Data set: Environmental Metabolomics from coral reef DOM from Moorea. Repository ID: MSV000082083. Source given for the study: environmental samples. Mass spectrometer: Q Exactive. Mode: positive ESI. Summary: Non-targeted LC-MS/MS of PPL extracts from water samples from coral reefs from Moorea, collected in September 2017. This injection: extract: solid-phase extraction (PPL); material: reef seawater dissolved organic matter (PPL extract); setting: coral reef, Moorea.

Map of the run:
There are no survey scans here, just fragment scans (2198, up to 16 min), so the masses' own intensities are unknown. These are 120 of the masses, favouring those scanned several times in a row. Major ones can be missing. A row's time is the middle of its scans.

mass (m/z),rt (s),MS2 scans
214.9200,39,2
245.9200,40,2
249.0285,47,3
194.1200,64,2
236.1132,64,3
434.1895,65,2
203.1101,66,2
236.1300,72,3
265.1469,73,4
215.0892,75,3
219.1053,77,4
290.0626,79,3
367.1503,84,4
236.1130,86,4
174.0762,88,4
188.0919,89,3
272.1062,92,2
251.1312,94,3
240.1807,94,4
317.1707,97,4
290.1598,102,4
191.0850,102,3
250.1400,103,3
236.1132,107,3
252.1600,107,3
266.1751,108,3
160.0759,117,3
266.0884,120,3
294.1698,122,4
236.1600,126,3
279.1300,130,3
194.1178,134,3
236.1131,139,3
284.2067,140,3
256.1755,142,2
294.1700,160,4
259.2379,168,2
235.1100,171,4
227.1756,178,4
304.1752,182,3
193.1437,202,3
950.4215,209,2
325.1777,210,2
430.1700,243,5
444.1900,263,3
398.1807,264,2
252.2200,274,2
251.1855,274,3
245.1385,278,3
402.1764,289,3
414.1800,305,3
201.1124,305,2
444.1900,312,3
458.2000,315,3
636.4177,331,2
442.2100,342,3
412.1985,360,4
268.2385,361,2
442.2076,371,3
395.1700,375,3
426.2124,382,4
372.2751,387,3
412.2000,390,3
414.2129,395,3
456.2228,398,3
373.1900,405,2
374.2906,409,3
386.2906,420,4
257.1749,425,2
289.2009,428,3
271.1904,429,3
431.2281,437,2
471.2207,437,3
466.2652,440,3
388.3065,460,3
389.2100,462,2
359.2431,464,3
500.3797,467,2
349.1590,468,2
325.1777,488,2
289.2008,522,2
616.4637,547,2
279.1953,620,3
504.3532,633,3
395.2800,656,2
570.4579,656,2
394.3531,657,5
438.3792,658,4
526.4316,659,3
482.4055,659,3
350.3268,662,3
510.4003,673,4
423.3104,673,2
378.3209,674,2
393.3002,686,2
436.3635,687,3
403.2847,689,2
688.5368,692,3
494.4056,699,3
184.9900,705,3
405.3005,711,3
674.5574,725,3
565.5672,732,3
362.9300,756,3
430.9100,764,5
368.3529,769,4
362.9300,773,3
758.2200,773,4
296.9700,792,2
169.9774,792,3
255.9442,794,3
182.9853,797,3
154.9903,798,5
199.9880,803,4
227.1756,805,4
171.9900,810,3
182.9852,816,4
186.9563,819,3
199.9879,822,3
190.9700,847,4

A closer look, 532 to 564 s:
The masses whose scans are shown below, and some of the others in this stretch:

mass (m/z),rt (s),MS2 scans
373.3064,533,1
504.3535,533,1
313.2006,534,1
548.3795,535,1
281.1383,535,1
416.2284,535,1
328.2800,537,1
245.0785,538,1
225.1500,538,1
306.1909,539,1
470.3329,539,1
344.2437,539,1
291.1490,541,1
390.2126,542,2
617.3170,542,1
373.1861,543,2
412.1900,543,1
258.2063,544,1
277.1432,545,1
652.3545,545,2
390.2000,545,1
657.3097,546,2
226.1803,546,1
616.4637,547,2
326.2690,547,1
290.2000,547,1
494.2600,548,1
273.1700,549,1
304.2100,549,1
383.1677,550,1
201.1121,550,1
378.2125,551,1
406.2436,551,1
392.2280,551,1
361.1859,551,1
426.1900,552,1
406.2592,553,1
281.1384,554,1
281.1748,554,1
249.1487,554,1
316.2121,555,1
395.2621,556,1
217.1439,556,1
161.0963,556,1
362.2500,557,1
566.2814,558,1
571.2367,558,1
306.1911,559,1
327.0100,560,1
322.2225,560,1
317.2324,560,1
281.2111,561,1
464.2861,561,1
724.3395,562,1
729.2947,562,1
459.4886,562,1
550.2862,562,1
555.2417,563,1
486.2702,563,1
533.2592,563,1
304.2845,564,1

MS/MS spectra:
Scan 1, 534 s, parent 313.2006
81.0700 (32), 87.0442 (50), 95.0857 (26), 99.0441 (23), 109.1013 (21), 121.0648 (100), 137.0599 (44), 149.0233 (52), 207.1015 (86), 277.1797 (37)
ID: Tentative composition C17H29O5+. Confidence 0.54.
Peaks:
- 81.0700 C6H9+
- 87.0442 C4H7O2+
- 95.0857 C7H11+
- 99.0441 C5H7O2+
- 109.1013 C8H13+
- 121.0648 C8H9O+ (loss of C9H20O4)
- 137.0599 C8H9O2+ (loss of C9H20O3)
- 149.0233 C8H5O3+
- 277.1797 C17H25O3+ (loss of 2 H2O)

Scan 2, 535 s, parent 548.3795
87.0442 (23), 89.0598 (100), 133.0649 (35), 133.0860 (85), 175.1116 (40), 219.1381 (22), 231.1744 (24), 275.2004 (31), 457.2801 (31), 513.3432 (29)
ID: C28H54NO9+; most likely C28H50O9 as [M+NH4]+. No structure assigned. Confidence 0.99.
Peaks:
- 87.0442 C4H7O2+
- 89.0598 C4H9O2+
- 133.0649 C9H9O+
- 133.0860 C6H13O3+
- 175.1116 C12H15O+
- 219.1381 C14H19O2+
- 231.1744 C16H23O+
- 275.2004 C18H27O2+
- 513.3432 C28H49O8+ (loss of H2O + NH3)

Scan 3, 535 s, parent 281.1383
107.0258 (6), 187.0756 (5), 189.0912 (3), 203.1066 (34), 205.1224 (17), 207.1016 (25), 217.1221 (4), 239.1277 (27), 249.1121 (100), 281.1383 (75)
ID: C15H21O5+; most likely C15H20O5 as [M+H]+. No structure assigned. Confidence 0.87.
Peaks:
- 187.0756 C12H11O2+
- 203.1066 C13H15O2+ (loss of C2H6O3)
- 205.1224 C13H17O2+ (loss of C2H4O3)
- 207.1016 C12H15O3+ (loss of C3H6O2)
- 217.1221 C14H17O2+ (loss of CH2O2 + H2O)
- 239.1277 C13H19O4+ (loss of C2H2O)
- 249.1121 C14H17O4+ (loss of CH4O)
- 281.1383 precursor

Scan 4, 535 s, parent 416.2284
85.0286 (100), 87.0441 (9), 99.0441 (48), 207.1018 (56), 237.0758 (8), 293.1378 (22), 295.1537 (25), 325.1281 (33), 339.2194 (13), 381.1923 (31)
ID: C20H34NO8+; most likely C20H30O8 as [M+NH4]+. No structure assigned. Confidence 0.83.
Peaks:
- 85.0286 C4H5O2+
- 87.0441 C4H7O2+
- 99.0441 C5H7O2+
- 207.1018 C12H15O3+
- 295.1537 C16H23O5+ (loss of C4H11NO3)
- 381.1923 C20H29O7+ (loss of H2O + NH3)

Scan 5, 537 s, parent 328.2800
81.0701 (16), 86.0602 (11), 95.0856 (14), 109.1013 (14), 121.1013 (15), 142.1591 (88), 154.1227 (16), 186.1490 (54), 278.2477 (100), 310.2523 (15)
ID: Fragments with one fitting formula: 142.1591 C9H20N+, 121.1013 C9H13+, 109.1013 C8H13+, 95.0856 C7H11+, 86.0602 C4H8NO+, 81.0701 C6H9+. No confident formula. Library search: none.

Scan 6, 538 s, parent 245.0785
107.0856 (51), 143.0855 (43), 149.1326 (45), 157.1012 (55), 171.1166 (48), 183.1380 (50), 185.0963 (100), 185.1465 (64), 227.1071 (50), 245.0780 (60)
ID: Tentative composition C12H14NaO4+.

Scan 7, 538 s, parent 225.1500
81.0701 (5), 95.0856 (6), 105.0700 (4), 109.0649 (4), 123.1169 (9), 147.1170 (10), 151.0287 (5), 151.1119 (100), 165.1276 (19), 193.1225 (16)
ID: Fragments with one fitting formula: 165.1276 C11H17O+, 151.1119 C10H15O+, 147.1170 C11H15+, 123.1169 C9H15+, 95.0856 C7H11+, 81.0701 C6H9+. No confident formula. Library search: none.

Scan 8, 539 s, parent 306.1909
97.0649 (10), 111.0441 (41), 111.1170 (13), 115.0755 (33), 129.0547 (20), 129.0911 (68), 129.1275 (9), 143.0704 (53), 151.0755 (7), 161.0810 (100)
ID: C14H28NO6+; most likely C14H24O6 as [M+NH4]+. No structure assigned. Confidence 0.97.
Ranked candidates for C14H24O6 [M+NH4]+:
- 6-O-(6-methoxy-6-oxohexyl) 1-O-methyl hexanedioate, COC(=O)CCCCCOC(=O)CCCCC(=O)OC: 0.12
- not listed: 0.88
Peaks:
- 97.0649 C6H9O+
- 111.0441 C6H7O2+
- 111.1170 C8H15+ (loss of C6H13NO6)
- 115.0755 C6H11O2+ (loss of C8H17NO4)
- 129.0547 C6H9O3+ (loss of C8H19NO3)
- 129.0911 C7H13O2+ (loss of C7H15NO4)
- 129.1275 C8H17O+ (loss of C6H11NO5)
- 143.0704 C7H11O3+ (loss of C7H17NO3)
- 151.0755 C9H11O2+
- 161.0810 C7H13O4+ (loss of C7H15NO2)

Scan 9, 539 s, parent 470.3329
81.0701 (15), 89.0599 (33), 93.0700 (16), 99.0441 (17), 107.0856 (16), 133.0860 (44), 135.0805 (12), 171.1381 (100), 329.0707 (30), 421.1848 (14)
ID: [M+NH4]+ of C22H44O9; best candidate, uncertain: CCCCCCCC(=O)OCCOCCOCCOCCOCCOCCOCCO. This scan alone may not settle the call. Confidence 0.51.
Ranked candidates for C22H44O9 [M+NH4]+:
- CCCCCCCC(=O)OCCOCCOCCOCCOCCOCCOCCO: 0.51
- not listed: 0.49
Peaks:
- 81.0701 C6H9+
- 89.0599 C4H9O2+
- 93.0700 C7H9+
- 99.0441 C5H7O2+
- 107.0856 C8H11+
- 133.0860 C6H13O3+
- 135.0805 C9H11O+
- 171.1381 C10H19O2+

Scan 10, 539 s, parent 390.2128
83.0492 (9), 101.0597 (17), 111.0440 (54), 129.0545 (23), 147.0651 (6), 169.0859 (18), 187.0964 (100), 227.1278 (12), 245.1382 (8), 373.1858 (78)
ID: Composition C18H32NO8+; not identified further. Confidence 1.00. Likely class: Carboxylic acids and derivatives.
Peaks:
- 83.0492 C5H7O+
- 101.0597 C5H9O2+
- 111.0440 C6H7O2+
- 129.0545 C6H9O3+
- 147.0651 C6H11O4+
- 169.0859 C9H13O3+
- 187.0964 C9H15O4+
- 227.1278 C12H19O4+ (loss of C6H13NO4)
- 245.1382 C12H21O5+ (loss of C6H11NO3)
- 373.1858 C18H29O8+ (loss of NH3)

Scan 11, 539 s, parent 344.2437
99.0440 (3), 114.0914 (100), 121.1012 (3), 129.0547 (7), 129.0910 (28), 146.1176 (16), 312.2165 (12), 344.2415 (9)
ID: C18H34NO5+; most likely C18H33NO5 as [M+H]+. No structure assigned. Confidence 1.00. Likely class: Fatty Acyls.
Ranked candidates for C18H33NO5 [M+H]+:
- COC(=O)CCCCCCCCC(=O)NCCCCCC(=O)OC (in silico): 0.07
- O=C(O)CCCCCCCCCCC(=O)NCCCCCC(=O)O (in silico): 0.04
- not listed: 0.89
Peaks:
- 114.0914 C6H12NO+
- 129.0547 C6H9O3+
- 129.0910 C7H13O2+
- 146.1176 C7H16NO2+ (loss of C11H18O3)
- 312.2165 C17H30NO4+ (loss of CH4O)
- 344.2415 precursor

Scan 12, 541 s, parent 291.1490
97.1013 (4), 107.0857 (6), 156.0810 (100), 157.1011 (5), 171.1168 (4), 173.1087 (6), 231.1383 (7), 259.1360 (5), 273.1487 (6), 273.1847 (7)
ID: Fragments with one fitting formula: 156.0810 C11H10N+, 107.0857 C8H11+. Candidate ion formulas, none certain: C19H19N2O+ 0.36. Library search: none.

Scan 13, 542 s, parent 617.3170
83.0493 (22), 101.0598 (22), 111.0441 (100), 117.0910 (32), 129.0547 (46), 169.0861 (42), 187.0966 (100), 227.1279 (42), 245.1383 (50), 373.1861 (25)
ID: Composition C30H49O13+; not identified further. Confidence 0.97.
Peaks:
- 83.0493 C5H7O+
- 101.0598 C5H9O2+
- 111.0441 C6H7O2+
- 117.0910 C6H13O2+
- 129.0547 C6H9O3+
- 169.0861 C9H13O3+
- 187.0966 C9H15O4+
- 227.1279 C12H19O4+
- 245.1383 C12H21O5+
- 373.1861 C18H29O8+

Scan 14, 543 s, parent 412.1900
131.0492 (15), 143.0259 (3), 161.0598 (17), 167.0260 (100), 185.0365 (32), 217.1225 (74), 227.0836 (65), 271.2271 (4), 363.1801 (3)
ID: C21H31ClNO5+; most likely C21H27ClO5 as [M+NH4]+. No structure assigned. Confidence 0.77.
Peaks:
- 131.0492 C9H7O+
- 161.0598 C10H9O2+
- 167.0260 C9H8ClO+
- 185.0365 C9H10ClO2+
- 217.1225 C14H17O2+ (loss of C7H14ClNO3)
- 227.0836 C12H16ClO2+ (loss of C9H15NO3)

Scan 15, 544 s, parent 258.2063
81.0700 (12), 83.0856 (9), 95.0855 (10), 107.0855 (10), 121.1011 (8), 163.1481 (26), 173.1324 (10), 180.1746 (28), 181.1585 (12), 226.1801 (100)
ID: Composition C14H28NO3+; not identified further. Confidence 1.00. Likely class: Fatty Acyls.
Peaks:
- 81.0700 C6H9+ (loss of C8H19NO3)
- 83.0856 C6H11+ (loss of C8H17NO3)
- 95.0855 C7H11+ (loss of C7H17NO3)
- 107.0855 C8H11+
- 121.1011 C9H13+
- 163.1481 C12H19+
- 173.1324 C13H17+
- 180.1746 C12H22N+ (loss of C2H6O3)
- 181.1585 C12H21O+ (loss of C2H7NO2)
- 226.1801 C13H24NO2+ (loss of CH4O)

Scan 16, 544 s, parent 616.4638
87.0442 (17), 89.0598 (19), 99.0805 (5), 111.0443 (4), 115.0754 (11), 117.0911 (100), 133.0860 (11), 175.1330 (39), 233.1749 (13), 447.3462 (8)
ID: PPG (10), CC(O)COC(C)COC(C)COC(C)COC(C)COC(C)COC(C)COC(C)COC(C)COC(C)CO or a close isomer (C30H62O11, [M+NH4]+). Confidence 0.92. Likely class: Organooxygen compounds.
Ranked candidates for C30H62O11 [M+NH4]+:
- PPG (10), CC(O)COC(C)COC(C)COC(C)COC(C)COC(C)COC(C)COC(C)COC(C)COC(C)CO: 0.46
- CC(O)COC(C)COC(C)COC(C)COC(C)COCC(C)OCC(C)OCC(C)OCC(C)OCC(C)O: 0.10
- not listed: 0.44
Peaks:
- 87.0442 C4H7O2+
- 89.0598 C4H9O2+
- 99.0805 C6H11O+
- 115.0754 C6H11O2+
- 117.0911 C6H13O2+
- 133.0860 C6H13O3+
- 175.1330 C9H19O3+
- 233.1749 C12H25O4+

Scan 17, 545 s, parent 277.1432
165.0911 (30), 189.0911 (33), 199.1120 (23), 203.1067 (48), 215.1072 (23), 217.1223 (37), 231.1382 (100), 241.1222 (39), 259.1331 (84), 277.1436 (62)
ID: Level 3: related to the [M+H-H2O]+ ion of artemisinin, CC1CCC2C(C)C(=O)OC3OC4(C)CCC1C32OO4, with +C (+12.0000 Da). That gives C16H21O4+. The formula is firmer than the structure.
Peaks:
- 165.0911 C10H13O2+ (loss of C6H8O2)
- 189.0911 C12H13O2+ (loss of C4H8O2)
- 199.1120 C14H15O+ (loss of C2H6O3)
- 203.1067 C13H15O2+ (loss of C3H6O2)
- 217.1223 C14H17O2+ (loss of C2H4O2)
- 231.1382 C15H19O2+ (loss of CH2O2)
- 241.1222 C16H17O2+ (loss of 2 H2O)
- 259.1331 C16H19O3+ (loss of H2O)
- 277.1436 precursor

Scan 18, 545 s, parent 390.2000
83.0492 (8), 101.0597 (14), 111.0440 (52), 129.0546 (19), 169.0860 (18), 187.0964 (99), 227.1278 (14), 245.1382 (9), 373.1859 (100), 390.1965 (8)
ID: Fragments with one fitting formula: 129.0546 C6H9O3+, 111.0440 C6H7O2+, 101.0597 C5H9O2+, 83.0492 C5H7O+. No confident formula. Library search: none.

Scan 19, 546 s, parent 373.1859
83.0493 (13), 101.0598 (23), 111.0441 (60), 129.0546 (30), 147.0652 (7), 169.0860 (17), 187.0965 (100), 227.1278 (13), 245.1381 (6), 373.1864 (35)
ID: Composition C18H29O8+; not identified further. Confidence 0.96.
Peaks:
- 83.0493 C5H7O+
- 101.0598 C5H9O2+
- 111.0441 C6H7O2+
- 129.0546 C6H9O3+
- 147.0652 C6H11O4+
- 169.0860 C9H13O3+
- 187.0965 C9H15O4+ (loss of C9H14O4)
- 227.1278 C12H19O4+ (loss of C6H10O4)
- 245.1381 C12H21O5+ (loss of C6H8O3)
- 373.1864 precursor

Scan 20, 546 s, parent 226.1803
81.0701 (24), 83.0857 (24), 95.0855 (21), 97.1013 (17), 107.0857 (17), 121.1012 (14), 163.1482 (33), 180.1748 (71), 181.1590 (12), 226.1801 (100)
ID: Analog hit: Brassylic acid | O=C(O)CCCCCCCCCCCC(=O)O | [M+H-H2O]+ | delta -0.9840 | +HN -O. Ion formula C13H24NO2+. The scaffold is a hypothesis.
Peaks:
- 81.0701 C6H9+ (loss of C7H15NO2)
- 83.0857 C6H11+ (loss of C7H13NO2)
- 95.0855 C7H11+ (loss of C6H13NO2)
- 97.1013 C7H13+ (loss of C6H11NO2)
- 107.0857 C8H11+ (loss of C5H13NO2)
- 121.1012 C9H13+ (loss of C4H11NO2)
- 163.1482 C12H19+ (loss of CH5NO2)
- 180.1748 C12H22N+ (loss of CH2O2)
- 181.1590 C12H21O+ (loss of CH3NO)
- 226.1801 precursor

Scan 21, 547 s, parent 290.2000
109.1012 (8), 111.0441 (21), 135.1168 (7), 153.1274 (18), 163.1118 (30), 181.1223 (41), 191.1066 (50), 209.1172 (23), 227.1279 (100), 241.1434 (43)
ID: Fragments with one fitting formula: 153.1274 C10H17O+, 109.1012 C8H13+. No confident formula. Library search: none.

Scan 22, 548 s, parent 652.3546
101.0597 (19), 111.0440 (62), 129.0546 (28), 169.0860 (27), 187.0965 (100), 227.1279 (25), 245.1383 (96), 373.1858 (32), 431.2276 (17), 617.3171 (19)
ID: C30H54NO14+; most likely C30H50O14 as [M+NH4]+. No structure assigned. Confidence 0.92. Likely class: Carboxylic acids and derivatives.
Peaks:
- 101.0597 C5H9O2+
- 111.0440 C6H7O2+
- 129.0546 C6H9O3+
- 169.0860 C9H13O3+
- 187.0965 C9H15O4+
- 227.1279 C12H19O4+
- 245.1383 C12H21O5+
- 373.1858 C18H29O8+
- 431.2276 C21H35O9+
- 617.3171 C30H49O13+ (loss of H2O + NH3)

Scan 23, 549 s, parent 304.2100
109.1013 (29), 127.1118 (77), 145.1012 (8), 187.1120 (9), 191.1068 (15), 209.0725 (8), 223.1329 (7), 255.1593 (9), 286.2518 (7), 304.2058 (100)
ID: Fragments with one fitting formula: 145.1012 C11H13+, 127.1118 C8H15O+, 109.1013 C8H13+. No confident formula. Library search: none.

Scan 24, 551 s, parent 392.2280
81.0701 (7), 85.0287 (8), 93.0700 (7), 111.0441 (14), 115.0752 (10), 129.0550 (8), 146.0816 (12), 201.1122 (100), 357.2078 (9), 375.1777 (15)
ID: C18H34NO8+; most likely C18H30O8 as [M+NH4]+. No structure assigned. Confidence 0.71.
Peaks:
- 81.0701 C6H9+
- 85.0287 C4H5O2+
- 93.0700 C7H9+
- 111.0441 C6H7O2+
- 115.0752 C6H11O2+
- 129.0550 C6H9O3+
- 201.1122 C10H17O4+ (loss of C8H17NO4)

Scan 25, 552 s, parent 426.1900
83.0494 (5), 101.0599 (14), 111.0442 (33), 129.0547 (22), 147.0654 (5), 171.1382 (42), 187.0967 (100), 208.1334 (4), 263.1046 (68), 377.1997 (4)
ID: Tentative composition C18H33ClNO8+. This ion alone may not settle the call. Confidence 0.72.
Peaks:
- 83.0494 C5H7O+
- 101.0599 C5H9O2+
- 111.0442 C6H7O2+
- 129.0547 C6H9O3+
- 147.0654 C6H11O4+
- 171.1382 C10H19O2+
- 187.0967 C9H15O4+
- 208.1334 C12H18NO2+
- 263.1046 C12H20ClO4+ (loss of C6H13NO4)

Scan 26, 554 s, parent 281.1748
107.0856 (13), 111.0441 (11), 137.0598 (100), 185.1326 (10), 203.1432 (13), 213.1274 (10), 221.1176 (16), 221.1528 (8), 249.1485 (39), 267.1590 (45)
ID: C16H25O4+; most likely C16H24O4 as [M+H]+. No structure assigned. Confidence 0.86.
Peaks:
- 107.0856 C8H11+ (loss of C8H14O4)
- 111.0441 C6H7O2+ (loss of C10H18O2)
- 137.0598 C8H9O2+ (loss of C8H16O2)
- 185.1326 C14H17+
- 203.1432 C14H19O+ (loss of C2H6O3)
- 213.1274 C15H17O+
- 221.1176 C13H17O3+ (loss of C3H8O)
- 221.1528 C14H21O2+ (loss of C2H4O2)
- 249.1485 C15H21O3+ (loss of CH4O)
- 267.1590 C15H23O4+ (loss of CH2)

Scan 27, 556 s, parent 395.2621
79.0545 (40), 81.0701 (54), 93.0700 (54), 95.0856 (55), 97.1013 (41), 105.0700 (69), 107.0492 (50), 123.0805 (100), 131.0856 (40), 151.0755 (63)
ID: Tentative composition C22H36NO5+. The selected precursor is its M+1 isotope peak. Confidence 0.73.

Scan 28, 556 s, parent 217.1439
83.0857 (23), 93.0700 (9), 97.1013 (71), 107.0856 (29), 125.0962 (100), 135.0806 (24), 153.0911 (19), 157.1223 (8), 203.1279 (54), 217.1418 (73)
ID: Candidate ion formulas, none certain: C11H21O4+ 0.73. Top candidate: [M+H]+ of C11H20O4. If C11H21O4+: fragment formulas: 203.1279 C10H19O4+, 157.1223 C9H17O2+, 153.0911 C9H13O2+, 135.0806 C9H11O+, 125.0962 C8H13O+, 107.0856 C8H11+, 97.1013 C7H13+, 93.0700 C7H9+, 83.0857 C6H11+. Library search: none.

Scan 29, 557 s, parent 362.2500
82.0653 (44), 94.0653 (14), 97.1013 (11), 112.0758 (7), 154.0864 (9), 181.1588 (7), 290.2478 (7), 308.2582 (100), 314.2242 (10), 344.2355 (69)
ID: Fragments with one fitting formula: 154.0864 C8H12NO2+, 112.0758 C6H10NO+, 97.1013 C7H13+, 94.0653 C6H8N+, 82.0653 C5H8N+. No confident formula. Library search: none.

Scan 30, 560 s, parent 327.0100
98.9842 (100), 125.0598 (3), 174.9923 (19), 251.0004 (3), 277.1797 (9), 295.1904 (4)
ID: Tentative composition C9H19Cl3O4P+. Confidence 0.82.

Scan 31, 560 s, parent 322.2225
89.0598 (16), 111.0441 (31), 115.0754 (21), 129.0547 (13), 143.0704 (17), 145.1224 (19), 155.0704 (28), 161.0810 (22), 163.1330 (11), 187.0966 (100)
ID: Composition C15H32NO6+; not identified further. Confidence 1.00.
Peaks:
- 89.0598 C4H9O2+
- 111.0441 C6H7O2+
- 115.0754 C6H11O2+
- 129.0547 C6H9O3+
- 143.0704 C7H11O3+
- 145.1224 C8H17O2+ (loss of C7H15NO4)
- 155.0704 C8H11O3+
- 161.0810 C7H13O4+ (loss of C8H19NO2)
- 163.1330 C8H19O3+ (loss of C7H13NO3)

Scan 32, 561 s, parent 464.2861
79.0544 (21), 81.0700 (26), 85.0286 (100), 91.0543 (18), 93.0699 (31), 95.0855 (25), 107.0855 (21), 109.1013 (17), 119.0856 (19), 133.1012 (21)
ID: Tentative composition C22H42NO9+. Confidence 0.84.
Peaks:
- 79.0544 C6H7+
- 81.0700 C6H9+
- 85.0286 C4H5O2+
- 91.0543 C7H7+
- 93.0699 C7H9+
- 95.0855 C7H11+
- 107.0855 C8H11+
- 109.1013 C8H13+
- 119.0856 C9H11+
- 133.1012 C10H13+

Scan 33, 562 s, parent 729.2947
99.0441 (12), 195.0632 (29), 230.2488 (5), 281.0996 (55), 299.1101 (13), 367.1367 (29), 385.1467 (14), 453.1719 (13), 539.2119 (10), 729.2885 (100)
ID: Fragments with one fitting formula: 99.0441 C5H7O2+. No confident formula. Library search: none.

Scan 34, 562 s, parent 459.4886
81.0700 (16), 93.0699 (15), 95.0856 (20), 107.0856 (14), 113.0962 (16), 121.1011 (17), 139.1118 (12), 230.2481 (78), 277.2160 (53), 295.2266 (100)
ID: The ion at 230.2481 would be the monomer if this is a proton-bound dimer. Fragments with one fitting formula: 139.1118 C9H15O+, 121.1011 C9H13+, 113.0962 C7H13O+, 107.0856 C8H11+, 95.0856 C7H11+, 93.0699 C7H9+, 81.0700 C6H9+. No confident formula. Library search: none.

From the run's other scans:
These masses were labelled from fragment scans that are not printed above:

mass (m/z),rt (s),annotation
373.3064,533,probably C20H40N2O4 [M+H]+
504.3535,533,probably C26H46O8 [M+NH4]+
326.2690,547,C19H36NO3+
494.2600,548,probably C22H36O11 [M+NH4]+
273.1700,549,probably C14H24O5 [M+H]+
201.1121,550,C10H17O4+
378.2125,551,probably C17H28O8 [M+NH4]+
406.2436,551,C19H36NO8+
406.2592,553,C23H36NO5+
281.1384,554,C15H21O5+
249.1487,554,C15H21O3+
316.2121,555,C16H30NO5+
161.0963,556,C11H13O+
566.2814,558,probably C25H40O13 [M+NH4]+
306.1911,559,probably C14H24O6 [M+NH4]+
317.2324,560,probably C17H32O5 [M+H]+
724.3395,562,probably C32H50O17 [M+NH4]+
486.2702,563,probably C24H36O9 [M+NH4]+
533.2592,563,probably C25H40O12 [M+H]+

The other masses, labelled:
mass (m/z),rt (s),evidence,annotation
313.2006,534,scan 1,tentatively C17H29O5+
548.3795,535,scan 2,probably C28H50O9 [M+NH4]+
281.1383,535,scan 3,probably C15H20O5 [M+H]+
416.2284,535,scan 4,probably C20H30O8 [M+NH4]+
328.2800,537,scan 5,unknown
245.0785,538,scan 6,tentatively C12H14NaO4+
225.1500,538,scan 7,unknown
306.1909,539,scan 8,probably C14H24O6 [M+NH4]+
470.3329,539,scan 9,"tentatively CCCCCCCC(=O)OCCOCCOCCOCCOCCOCCOCCO, C22H44O9 [M+NH4]+, usually a lab contaminant"
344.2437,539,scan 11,probably C18H33NO5 [M+H]+
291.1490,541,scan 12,unknown
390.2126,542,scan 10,C18H32NO8+
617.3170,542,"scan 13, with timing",probably [M+H-H2O]+ of the molecule that gives 652.3545 (C30H50O14)
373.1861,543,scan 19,C18H29O8+
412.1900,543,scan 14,probably C21H27ClO5 [M+NH4]+
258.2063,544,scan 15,C14H28NO3+
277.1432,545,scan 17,C16H21O4+
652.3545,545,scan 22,probably C30H50O14 [M+NH4]+
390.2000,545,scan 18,unknown
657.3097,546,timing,probably [M+Na]+ of the molecule that gives 652.3545 (C30H50O14)
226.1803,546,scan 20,C13H24NO2+
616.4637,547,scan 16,"PPG (10) or an isomer, C30H62O11 [M+NH4]+, usually a lab contaminant"
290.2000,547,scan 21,unknown
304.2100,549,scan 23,unknown
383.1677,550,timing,probably [M+Na]+ of the molecule that gives 378.2125 (C17H28O8)
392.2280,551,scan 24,probably C18H30O8 [M+NH4]+
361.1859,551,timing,probably [M+H]+ of the molecule that gives 378.2125 (C17H28O8)
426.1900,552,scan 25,tentatively C18H33ClNO8+
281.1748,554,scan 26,probably C16H24O4 [M+H]+
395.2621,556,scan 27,perhaps an isotope peak of C22H36NO5+
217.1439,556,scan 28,unknown
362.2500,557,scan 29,unknown
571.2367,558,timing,probably [M+Na]+ of the molecule that gives 566.2814 (C25H40O13)
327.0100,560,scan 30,tentatively C9H19Cl3O4P+
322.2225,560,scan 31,C15H32NO6+
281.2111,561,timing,probably [M+H-2H2O]+ of the molecule that gives 317.2324 (C17H32O5)
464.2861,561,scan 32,tentatively C22H42NO9+
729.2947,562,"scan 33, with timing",probably [M+Na]+ of the molecule that gives 724.3395 (C32H50O17)
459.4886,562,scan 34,unknown
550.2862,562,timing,probably [M+NH4]+ of the molecule that gives 533.2592 (C25H40O12)
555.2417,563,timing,probably [M+Na]+ of the molecule that gives 533.2592 (C25H40O12)
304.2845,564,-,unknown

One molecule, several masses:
- At 545 s, 3 masses probably come from one molecule, C30H50O14: 652.3545 [M+NH4]+, 657.3097 [M+Na]+ and 617.3170 [M+H-H2O]+.
- At 551 s, 3 masses probably come from one molecule, C17H28O8: 378.2125 [M+NH4]+, 361.1859 [M+H]+ and 383.1677 [M+Na]+.
- At 558 s, 2 masses probably come from one molecule, C25H40O13: 566.2814 [M+NH4]+ and 571.2367 [M+Na]+.
- At 560 s, 2 masses probably come from one molecule, C17H32O5: 317.2324 [M+H]+ and 281.2111 [M+H-2H2O]+.
- At 562 s, 2 masses probably come from one molecule, C32H50O17: 724.3395 [M+NH4]+ and 729.2947 [M+Na]+.
- At 563 s, 3 masses probably come from one molecule, C25H40O12: 533.2592 [M+H]+, 555.2417 [M+Na]+ and 550.2862 [M+NH4]+.